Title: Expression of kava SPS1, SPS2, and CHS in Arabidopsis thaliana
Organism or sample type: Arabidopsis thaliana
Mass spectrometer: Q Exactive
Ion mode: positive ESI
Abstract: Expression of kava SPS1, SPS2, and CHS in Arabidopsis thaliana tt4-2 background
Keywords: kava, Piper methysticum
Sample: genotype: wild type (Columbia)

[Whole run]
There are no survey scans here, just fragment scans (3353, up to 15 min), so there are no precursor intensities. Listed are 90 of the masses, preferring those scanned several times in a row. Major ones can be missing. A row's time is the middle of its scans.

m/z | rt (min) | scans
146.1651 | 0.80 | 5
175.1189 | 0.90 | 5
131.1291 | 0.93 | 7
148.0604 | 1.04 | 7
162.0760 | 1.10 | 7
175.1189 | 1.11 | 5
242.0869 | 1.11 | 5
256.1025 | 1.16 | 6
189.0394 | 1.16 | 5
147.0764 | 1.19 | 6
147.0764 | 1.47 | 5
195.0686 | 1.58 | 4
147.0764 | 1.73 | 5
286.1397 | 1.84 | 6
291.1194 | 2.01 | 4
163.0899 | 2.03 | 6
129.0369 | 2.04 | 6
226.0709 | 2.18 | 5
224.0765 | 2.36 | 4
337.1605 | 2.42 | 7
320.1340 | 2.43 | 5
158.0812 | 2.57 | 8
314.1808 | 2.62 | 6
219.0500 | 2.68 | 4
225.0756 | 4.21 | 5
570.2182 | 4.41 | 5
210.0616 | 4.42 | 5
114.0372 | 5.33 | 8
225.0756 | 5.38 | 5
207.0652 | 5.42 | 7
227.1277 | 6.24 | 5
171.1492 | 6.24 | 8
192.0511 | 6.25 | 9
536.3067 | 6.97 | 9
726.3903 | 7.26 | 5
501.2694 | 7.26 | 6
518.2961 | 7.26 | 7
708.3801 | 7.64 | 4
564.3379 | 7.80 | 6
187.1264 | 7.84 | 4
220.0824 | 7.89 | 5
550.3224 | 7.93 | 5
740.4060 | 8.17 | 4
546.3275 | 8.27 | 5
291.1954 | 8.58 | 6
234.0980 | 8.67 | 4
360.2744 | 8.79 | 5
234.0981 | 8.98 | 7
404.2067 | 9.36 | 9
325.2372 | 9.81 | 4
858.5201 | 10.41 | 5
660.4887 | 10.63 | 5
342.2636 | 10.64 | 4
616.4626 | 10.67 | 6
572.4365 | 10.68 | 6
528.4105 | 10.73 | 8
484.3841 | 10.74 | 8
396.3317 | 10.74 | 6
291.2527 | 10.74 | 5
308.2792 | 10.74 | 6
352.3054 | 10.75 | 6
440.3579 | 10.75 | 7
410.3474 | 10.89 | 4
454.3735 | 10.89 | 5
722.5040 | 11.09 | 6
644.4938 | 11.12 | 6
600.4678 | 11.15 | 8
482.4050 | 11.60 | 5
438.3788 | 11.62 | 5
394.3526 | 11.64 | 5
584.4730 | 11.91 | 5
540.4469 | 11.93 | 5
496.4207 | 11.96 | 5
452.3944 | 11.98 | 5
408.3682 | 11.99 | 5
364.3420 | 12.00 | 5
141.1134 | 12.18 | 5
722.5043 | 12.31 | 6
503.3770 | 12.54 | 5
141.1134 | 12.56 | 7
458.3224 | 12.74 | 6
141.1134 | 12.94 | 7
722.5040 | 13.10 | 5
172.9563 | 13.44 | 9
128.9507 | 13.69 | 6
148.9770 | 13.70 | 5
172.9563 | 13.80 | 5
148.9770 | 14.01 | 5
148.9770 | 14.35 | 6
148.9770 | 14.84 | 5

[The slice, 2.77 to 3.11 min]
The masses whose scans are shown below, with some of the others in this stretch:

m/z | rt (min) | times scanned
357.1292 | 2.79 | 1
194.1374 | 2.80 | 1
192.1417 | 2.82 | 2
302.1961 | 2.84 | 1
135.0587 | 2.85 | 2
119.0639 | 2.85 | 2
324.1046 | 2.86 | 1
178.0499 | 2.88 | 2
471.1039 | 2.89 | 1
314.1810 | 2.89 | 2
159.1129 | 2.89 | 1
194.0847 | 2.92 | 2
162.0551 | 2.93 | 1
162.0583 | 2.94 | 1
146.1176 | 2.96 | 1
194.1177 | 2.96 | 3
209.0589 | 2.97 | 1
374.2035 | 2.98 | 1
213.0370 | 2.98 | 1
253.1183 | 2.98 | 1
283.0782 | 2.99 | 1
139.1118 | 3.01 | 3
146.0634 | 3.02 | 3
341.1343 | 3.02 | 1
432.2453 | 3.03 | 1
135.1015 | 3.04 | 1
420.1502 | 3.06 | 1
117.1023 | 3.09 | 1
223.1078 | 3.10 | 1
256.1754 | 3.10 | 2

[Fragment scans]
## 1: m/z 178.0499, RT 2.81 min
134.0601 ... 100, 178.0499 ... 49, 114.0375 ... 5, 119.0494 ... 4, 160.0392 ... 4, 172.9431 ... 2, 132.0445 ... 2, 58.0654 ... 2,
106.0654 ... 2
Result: Composition C9H8NO3+; not identified further. (p = 1.00). Likely class: Indoles and derivatives.
Fragment ions:
119.0494 C8H7O+
134.0601 C8H8NO+
160.0392 C9H6NO2+
178.0499 C9H8NO3+ (precursor)

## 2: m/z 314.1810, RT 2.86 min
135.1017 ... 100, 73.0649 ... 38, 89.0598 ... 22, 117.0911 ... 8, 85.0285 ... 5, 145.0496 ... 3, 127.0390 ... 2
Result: C12H28NO8+; most likely C12H24O8 as [M+NH4]+. No structure assigned. (p = 1.00). Likely class: Organooxygen compounds.
Chance of each structure for C12H24O8 [M+NH4]+:
CCOCCOCCOC1OC(CO)C(O)C(O)C1O (in silico) (0.18)
other (0.82)
Fragment ions:
73.0649 C4H9O+
85.0285 C4H5O2+
89.0598 C4H9O2+
117.0911 C6H13O2+
135.1017 C6H15O3+

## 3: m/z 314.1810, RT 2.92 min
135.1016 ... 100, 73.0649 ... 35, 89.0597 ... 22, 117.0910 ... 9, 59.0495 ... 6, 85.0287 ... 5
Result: C12H28NO8+; most likely C12H24O8 as [M+NH4]+. No structure assigned. (p = 1.00). Likely class: Organooxygen compounds.
Chance of each structure for C12H24O8 [M+NH4]+:
CCOCCOCCOC1OC(CO)C(O)C(O)C1O (in silico) (0.18)
other (0.82)
Fragment ions:
59.0495 C3H7O+
73.0649 C4H9O+
85.0287 C4H5O2+
89.0597 C4H9O2+
117.0910 C6H13O2+
135.1016 C6H15O3+

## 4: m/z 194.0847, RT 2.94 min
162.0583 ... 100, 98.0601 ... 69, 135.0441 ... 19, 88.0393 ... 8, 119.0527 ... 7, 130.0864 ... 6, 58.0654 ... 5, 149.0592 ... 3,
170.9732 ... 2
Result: C7H16NO3S+; most likely C7H15NO3S as [M+H]+. No structure assigned. (p = 0.97).
Chance of each structure for C7H15NO3S [M+H]+:
COC(=O)NCCCC[S+](C)[O-] (in silico) (0.15)
other (0.85)
Fragment ions:
58.0654 C3H8N+
88.0393 C3H6NO2+
98.0601 C5H8NO+
119.0527 C5H11OS+
130.0864 C6H12NO2+
162.0583 C6H12NO2S+

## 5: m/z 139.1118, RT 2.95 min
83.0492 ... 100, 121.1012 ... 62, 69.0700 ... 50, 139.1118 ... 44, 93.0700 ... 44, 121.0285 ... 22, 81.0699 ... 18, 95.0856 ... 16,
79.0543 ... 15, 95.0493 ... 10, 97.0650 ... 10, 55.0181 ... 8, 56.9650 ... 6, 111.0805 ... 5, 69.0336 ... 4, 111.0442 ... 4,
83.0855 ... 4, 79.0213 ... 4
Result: Composition C9H15O+; not identified further. (p = 1.00).
Fragment ions:
55.0181 C3H3O+
69.0700 C5H9+
79.0543 C6H7+
81.0699 C6H9+
83.0492 C5H7O+
93.0700 C7H9+
95.0493 C6H7O+
95.0856 C7H11+
97.0650 C6H9O+
111.0805 C7H11O+
121.1012 C9H13+
139.1118 C9H15O+ (precursor)

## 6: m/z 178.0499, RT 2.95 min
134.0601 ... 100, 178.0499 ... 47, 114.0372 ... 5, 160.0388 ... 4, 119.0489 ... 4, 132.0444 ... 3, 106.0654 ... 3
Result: C9H8NO3+; most likely C9H7NO3 as [M+H]+. No structure assigned. (p = 0.92). Likely class: Indoles and derivatives.
Fragment ions:
134.0601 C8H8NO+
160.0388 C9H6NO2+
178.0499 C9H8NO3+ (precursor)

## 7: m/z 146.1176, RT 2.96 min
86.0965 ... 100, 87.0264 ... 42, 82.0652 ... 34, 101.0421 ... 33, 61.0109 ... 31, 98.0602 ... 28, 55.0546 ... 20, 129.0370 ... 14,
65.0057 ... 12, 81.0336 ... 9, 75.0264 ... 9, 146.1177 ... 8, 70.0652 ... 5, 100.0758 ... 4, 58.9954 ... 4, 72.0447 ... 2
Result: Composition C7H16NO2+; not identified further. (p = 1.00). Likely class: Carboxylic acids and derivatives.
Fragment ions:
55.0546 C4H7+
70.0652 C4H8N+
82.0652 C5H8N+
86.0965 C5H12N+
98.0602 C5H8NO+
100.0758 C5H10NO+
146.1177 C7H16NO2+ (precursor)

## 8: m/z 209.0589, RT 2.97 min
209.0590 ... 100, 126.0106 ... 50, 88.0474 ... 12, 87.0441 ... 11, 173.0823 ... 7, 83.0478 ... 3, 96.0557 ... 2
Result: Level 4: C9H9ClN4 | [M+H]+.
Fragment ions:
126.0106 C6H5ClN+
173.0823 C9H9N4+
209.0590 C9H10ClN4+ (precursor)

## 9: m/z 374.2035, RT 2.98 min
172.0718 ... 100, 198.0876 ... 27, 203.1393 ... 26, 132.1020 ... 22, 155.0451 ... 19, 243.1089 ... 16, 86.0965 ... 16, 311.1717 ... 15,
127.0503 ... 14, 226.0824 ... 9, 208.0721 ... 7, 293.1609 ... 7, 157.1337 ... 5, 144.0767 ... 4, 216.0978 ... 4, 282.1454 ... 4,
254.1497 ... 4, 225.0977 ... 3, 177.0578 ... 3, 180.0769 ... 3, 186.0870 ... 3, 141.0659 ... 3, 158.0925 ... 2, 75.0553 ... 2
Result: C15H28N5O6+; most likely C15H27N5O6 as [M+H]+. No structure assigned. (p = 1.00). Likely class: Polypeptides.
Fragment ions:
86.0965 C5H12N+
127.0503 C5H7N2O2+
132.1020 C6H14NO2+
144.0767 C5H10N3O2+
155.0451 C6H7N2O3+
157.1337 C8H17N2O+
172.0718 C6H10N3O3+
198.0876 C8H12N3O3+
203.1393 C9H19N2O3+
216.0978 C8H14N3O4+
226.0824 C9H12N3O4+
243.1089 C9H15N4O4+
282.1454 C13H20N3O4+
293.1609 C14H21N4O3+
311.1717 C14H23N4O4+

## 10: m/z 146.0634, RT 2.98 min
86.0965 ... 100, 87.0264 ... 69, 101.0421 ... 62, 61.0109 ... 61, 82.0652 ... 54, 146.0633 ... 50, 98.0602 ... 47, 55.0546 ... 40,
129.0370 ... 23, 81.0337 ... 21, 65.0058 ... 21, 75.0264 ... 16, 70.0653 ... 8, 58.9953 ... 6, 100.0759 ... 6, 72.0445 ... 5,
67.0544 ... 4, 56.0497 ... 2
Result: Composition C6H12NOS+; not identified further. (p = 0.98).
Fragment ions:
55.0546 C4H7+
58.9953 C2H3S+
61.0109 C2H5S+
65.0058 CH5OS+
67.0544 C5H7+
70.0653 C4H8N+
72.0445 C3H6NO+
75.0264 C3H7S+
81.0337 C5H5O+
82.0652 C5H8N+
86.0965 C5H12N+
87.0264 C4H7S+
98.0602 C5H8NO+
100.0759 C5H10NO+
101.0421 C5H9S+
129.0370 C6H9OS+
146.0633 C6H12NOS+ (precursor)

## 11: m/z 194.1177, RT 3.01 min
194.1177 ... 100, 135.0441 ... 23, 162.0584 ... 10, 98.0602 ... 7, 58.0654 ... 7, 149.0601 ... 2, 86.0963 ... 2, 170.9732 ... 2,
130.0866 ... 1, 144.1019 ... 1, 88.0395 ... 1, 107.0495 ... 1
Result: Composition C11H16NO2+; not identified further. (p = 0.99).
Chance of each structure:
(4-carboxyphenyl)methyl-trimethylazanium, C[N+](C)(C)Cc1ccc(C(=O)O)cc1 as [M]+ (0.41)
Butyl 4-aminobenzoate, CCCCOC(=O)c1ccc(N)cc1 as [M+H]+ (0.09)
C[N+](C)(C)CC(=O)c1ccc(O)cc1 as [M]+ (in silico) (0.03)
other (0.47)
Fragment ions:
58.0654 C3H8N+
86.0963 C5H12N+
98.0602 C5H8NO+
135.0441 C8H7O2+
149.0601 C9H9O2+
194.1177 C11H16NO2+ (precursor)

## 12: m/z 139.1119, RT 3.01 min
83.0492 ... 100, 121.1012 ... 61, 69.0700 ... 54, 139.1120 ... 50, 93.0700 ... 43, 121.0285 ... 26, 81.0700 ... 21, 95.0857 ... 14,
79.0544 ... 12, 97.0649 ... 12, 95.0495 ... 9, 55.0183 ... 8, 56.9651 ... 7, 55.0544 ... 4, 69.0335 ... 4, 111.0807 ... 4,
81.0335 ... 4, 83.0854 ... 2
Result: Composition C9H15O+; not identified further. (p = 1.00).
Fragment ions:
55.0183 C3H3O+
55.0544 C4H7+
69.0700 C5H9+
79.0544 C6H7+
81.0700 C6H9+
83.0492 C5H7O+
93.0700 C7H9+
95.0495 C6H7O+
95.0857 C7H11+
97.0649 C6H9O+
121.1012 C9H13+
139.1120 C9H15O+ (precursor)

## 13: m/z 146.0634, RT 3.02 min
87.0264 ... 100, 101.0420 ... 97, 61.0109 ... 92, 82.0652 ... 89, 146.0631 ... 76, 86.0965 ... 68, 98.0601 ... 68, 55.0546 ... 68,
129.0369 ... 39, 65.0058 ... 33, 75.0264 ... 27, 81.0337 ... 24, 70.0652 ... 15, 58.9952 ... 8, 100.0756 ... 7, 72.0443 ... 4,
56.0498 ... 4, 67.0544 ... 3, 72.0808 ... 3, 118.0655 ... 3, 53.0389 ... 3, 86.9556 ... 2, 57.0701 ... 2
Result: Composition C6H12NOS+; not identified further. (p = 0.98).
Fragment ions:
55.0546 C4H7+
58.9952 C2H3S+
61.0109 C2H5S+
65.0058 CH5OS+
70.0652 C4H8N+
75.0264 C3H7S+
81.0337 C5H5O+
82.0652 C5H8N+
86.0965 C5H12N+
87.0264 C4H7S+
98.0601 C5H8NO+
100.0756 C5H10NO+
101.0420 C5H9S+
129.0369 C6H9OS+
146.0631 C6H12NOS+ (precursor)

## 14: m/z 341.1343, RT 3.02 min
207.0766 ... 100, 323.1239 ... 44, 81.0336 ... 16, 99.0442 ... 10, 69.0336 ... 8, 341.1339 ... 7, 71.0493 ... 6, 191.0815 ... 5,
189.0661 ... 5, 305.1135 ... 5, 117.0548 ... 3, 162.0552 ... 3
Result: C15H21N2O7+; most likely C15H20N2O7 as [M+H]+. No structure assigned. (p = 0.97).
Fragment ions:
69.0336 C4H5O+
71.0493 C4H7O+
81.0336 C5H5O+
99.0442 C5H7O2+
189.0661 C10H9N2O2+
191.0815 C10H11N2O2+
207.0766 C10H11N2O3+
305.1135 C15H17N2O5+
323.1239 C15H19N2O6+
341.1339 C15H21N2O7+ (precursor)

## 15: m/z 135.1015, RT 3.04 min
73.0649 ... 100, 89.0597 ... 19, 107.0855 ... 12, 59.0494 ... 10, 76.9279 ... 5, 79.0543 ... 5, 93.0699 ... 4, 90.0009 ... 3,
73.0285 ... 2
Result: Likely 2-(2-Ethoxyethoxy)ethanol, CCOCCOCCO (C6H14O3, [M+H]+). (p = 0.79).
Chance of each structure for C6H14O3 [M+H]+:
2-(2-Ethoxyethoxy)ethanol, CCOCCOCCO (0.79)
other (0.21)
Fragment ions:
59.0494 C3H7O+
73.0649 C4H9O+ (*CCOCC)
89.0597 C4H9O2+

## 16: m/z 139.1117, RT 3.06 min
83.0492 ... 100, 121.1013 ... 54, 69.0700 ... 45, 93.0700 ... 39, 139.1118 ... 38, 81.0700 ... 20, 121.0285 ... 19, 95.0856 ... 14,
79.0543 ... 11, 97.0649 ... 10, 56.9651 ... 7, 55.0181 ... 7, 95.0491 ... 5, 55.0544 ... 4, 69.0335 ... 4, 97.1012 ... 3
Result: Composition C9H15O+; not identified further. (p = 1.00).
Chance of each structure for C9H14O [M+H]+:
2,4-Nonadienal, CCCCC=CC=CC=O (0.09)
Isophorone, CC1=CC(=O)CC(C)(C)C1 (0.09)
CC(C)C1C=CC(=O)CC1 (0.04)
other (0.78)
Fragment ions:
55.0181 C3H3O+
69.0700 C5H9+
79.0543 C6H7+
81.0700 C6H9+
83.0492 C5H7O+
93.0700 C7H9+
95.0491 C6H7O+
95.0856 C7H11+
97.0649 C6H9O+
121.1013 C9H13+
139.1118 C9H15O+ (precursor)

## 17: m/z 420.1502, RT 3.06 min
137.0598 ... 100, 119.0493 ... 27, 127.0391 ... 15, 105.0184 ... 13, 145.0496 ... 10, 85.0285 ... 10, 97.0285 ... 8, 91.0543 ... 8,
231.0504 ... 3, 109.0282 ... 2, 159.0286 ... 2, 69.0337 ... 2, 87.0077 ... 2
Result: C17H26NO11+; most likely C17H22O11 as [M+NH4]+. No structure assigned. (p = 0.99).
Fragment ions:
85.0285 C4H5O2+
91.0543 C7H7+
97.0285 C5H5O2+
105.0184 C3H5O4+
119.0493 C8H7O+
127.0391 C6H7O3+
137.0598 C8H9O2+
145.0496 C6H9O4+

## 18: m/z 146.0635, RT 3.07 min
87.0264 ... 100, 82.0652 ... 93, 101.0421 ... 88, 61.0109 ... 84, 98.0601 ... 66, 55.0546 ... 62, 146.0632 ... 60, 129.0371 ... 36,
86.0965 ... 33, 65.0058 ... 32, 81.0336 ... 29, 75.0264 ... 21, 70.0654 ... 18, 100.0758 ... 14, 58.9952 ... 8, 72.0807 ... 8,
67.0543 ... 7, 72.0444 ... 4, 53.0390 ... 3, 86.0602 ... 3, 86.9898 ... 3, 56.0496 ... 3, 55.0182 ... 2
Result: Composition C6H12NOS+; not identified further. (p = 0.98).
Fragment ions:
55.0546 C4H7+
58.9952 C2H3S+
61.0109 C2H5S+
65.0058 CH5OS+
67.0543 C5H7+
70.0654 C4H8N+
72.0444 C3H6NO+
72.0807 C4H10N+
75.0264 C3H7S+
81.0336 C5H5O+
82.0652 C5H8N+
86.0965 C5H12N+
87.0264 C4H7S+
98.0601 C5H8NO+
100.0758 C5H10NO+
101.0421 C5H9S+
129.0371 C6H9OS+
146.0632 C6H12NOS+ (precursor)

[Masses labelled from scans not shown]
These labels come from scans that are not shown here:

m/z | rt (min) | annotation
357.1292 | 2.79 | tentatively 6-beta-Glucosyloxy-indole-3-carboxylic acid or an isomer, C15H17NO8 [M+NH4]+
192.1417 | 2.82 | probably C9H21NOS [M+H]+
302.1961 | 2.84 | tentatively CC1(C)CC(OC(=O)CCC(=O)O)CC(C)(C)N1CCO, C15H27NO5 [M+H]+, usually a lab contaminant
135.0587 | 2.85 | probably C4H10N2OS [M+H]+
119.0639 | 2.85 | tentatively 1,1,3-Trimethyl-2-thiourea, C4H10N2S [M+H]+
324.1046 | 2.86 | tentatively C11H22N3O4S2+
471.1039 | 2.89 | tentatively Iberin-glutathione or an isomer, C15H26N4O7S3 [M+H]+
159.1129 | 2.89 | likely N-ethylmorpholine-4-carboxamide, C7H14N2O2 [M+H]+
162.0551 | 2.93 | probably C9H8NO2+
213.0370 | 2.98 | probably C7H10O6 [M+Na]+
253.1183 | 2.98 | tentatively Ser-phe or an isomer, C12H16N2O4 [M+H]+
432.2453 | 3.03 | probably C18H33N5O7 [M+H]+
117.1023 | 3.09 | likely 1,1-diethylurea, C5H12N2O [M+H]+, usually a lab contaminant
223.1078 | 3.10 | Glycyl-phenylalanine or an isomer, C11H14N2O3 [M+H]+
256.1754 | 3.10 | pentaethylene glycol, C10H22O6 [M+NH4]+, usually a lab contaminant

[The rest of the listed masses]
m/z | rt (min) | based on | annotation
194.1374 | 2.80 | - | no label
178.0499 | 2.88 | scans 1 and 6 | probably C9H7NO3 [M+H]+
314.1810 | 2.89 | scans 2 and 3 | probably C12H24O8 [M+NH4]+
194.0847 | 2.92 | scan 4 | probably C7H15NO3S [M+H]+
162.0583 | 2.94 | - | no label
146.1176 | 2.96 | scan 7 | C7H16NO2+
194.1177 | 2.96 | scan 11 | C11H16NO2+
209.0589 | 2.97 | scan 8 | probably C9H9ClN4 [M+H]+
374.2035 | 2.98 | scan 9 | probably C15H27N5O6 [M+H]+
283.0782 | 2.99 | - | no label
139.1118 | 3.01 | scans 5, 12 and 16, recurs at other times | C9H15O+ (perhaps background, or a peak's tail)
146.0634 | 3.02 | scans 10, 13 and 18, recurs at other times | C6H12NOS+ (perhaps background, or a peak's tail)
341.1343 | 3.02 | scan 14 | probably C15H20N2O7 [M+H]+
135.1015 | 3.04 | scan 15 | likely 2-(2-Ethoxyethoxy)ethanol, C6H14O3 [M+H]+, usually a lab contaminant
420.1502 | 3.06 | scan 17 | probably C17H22O11 [M+NH4]+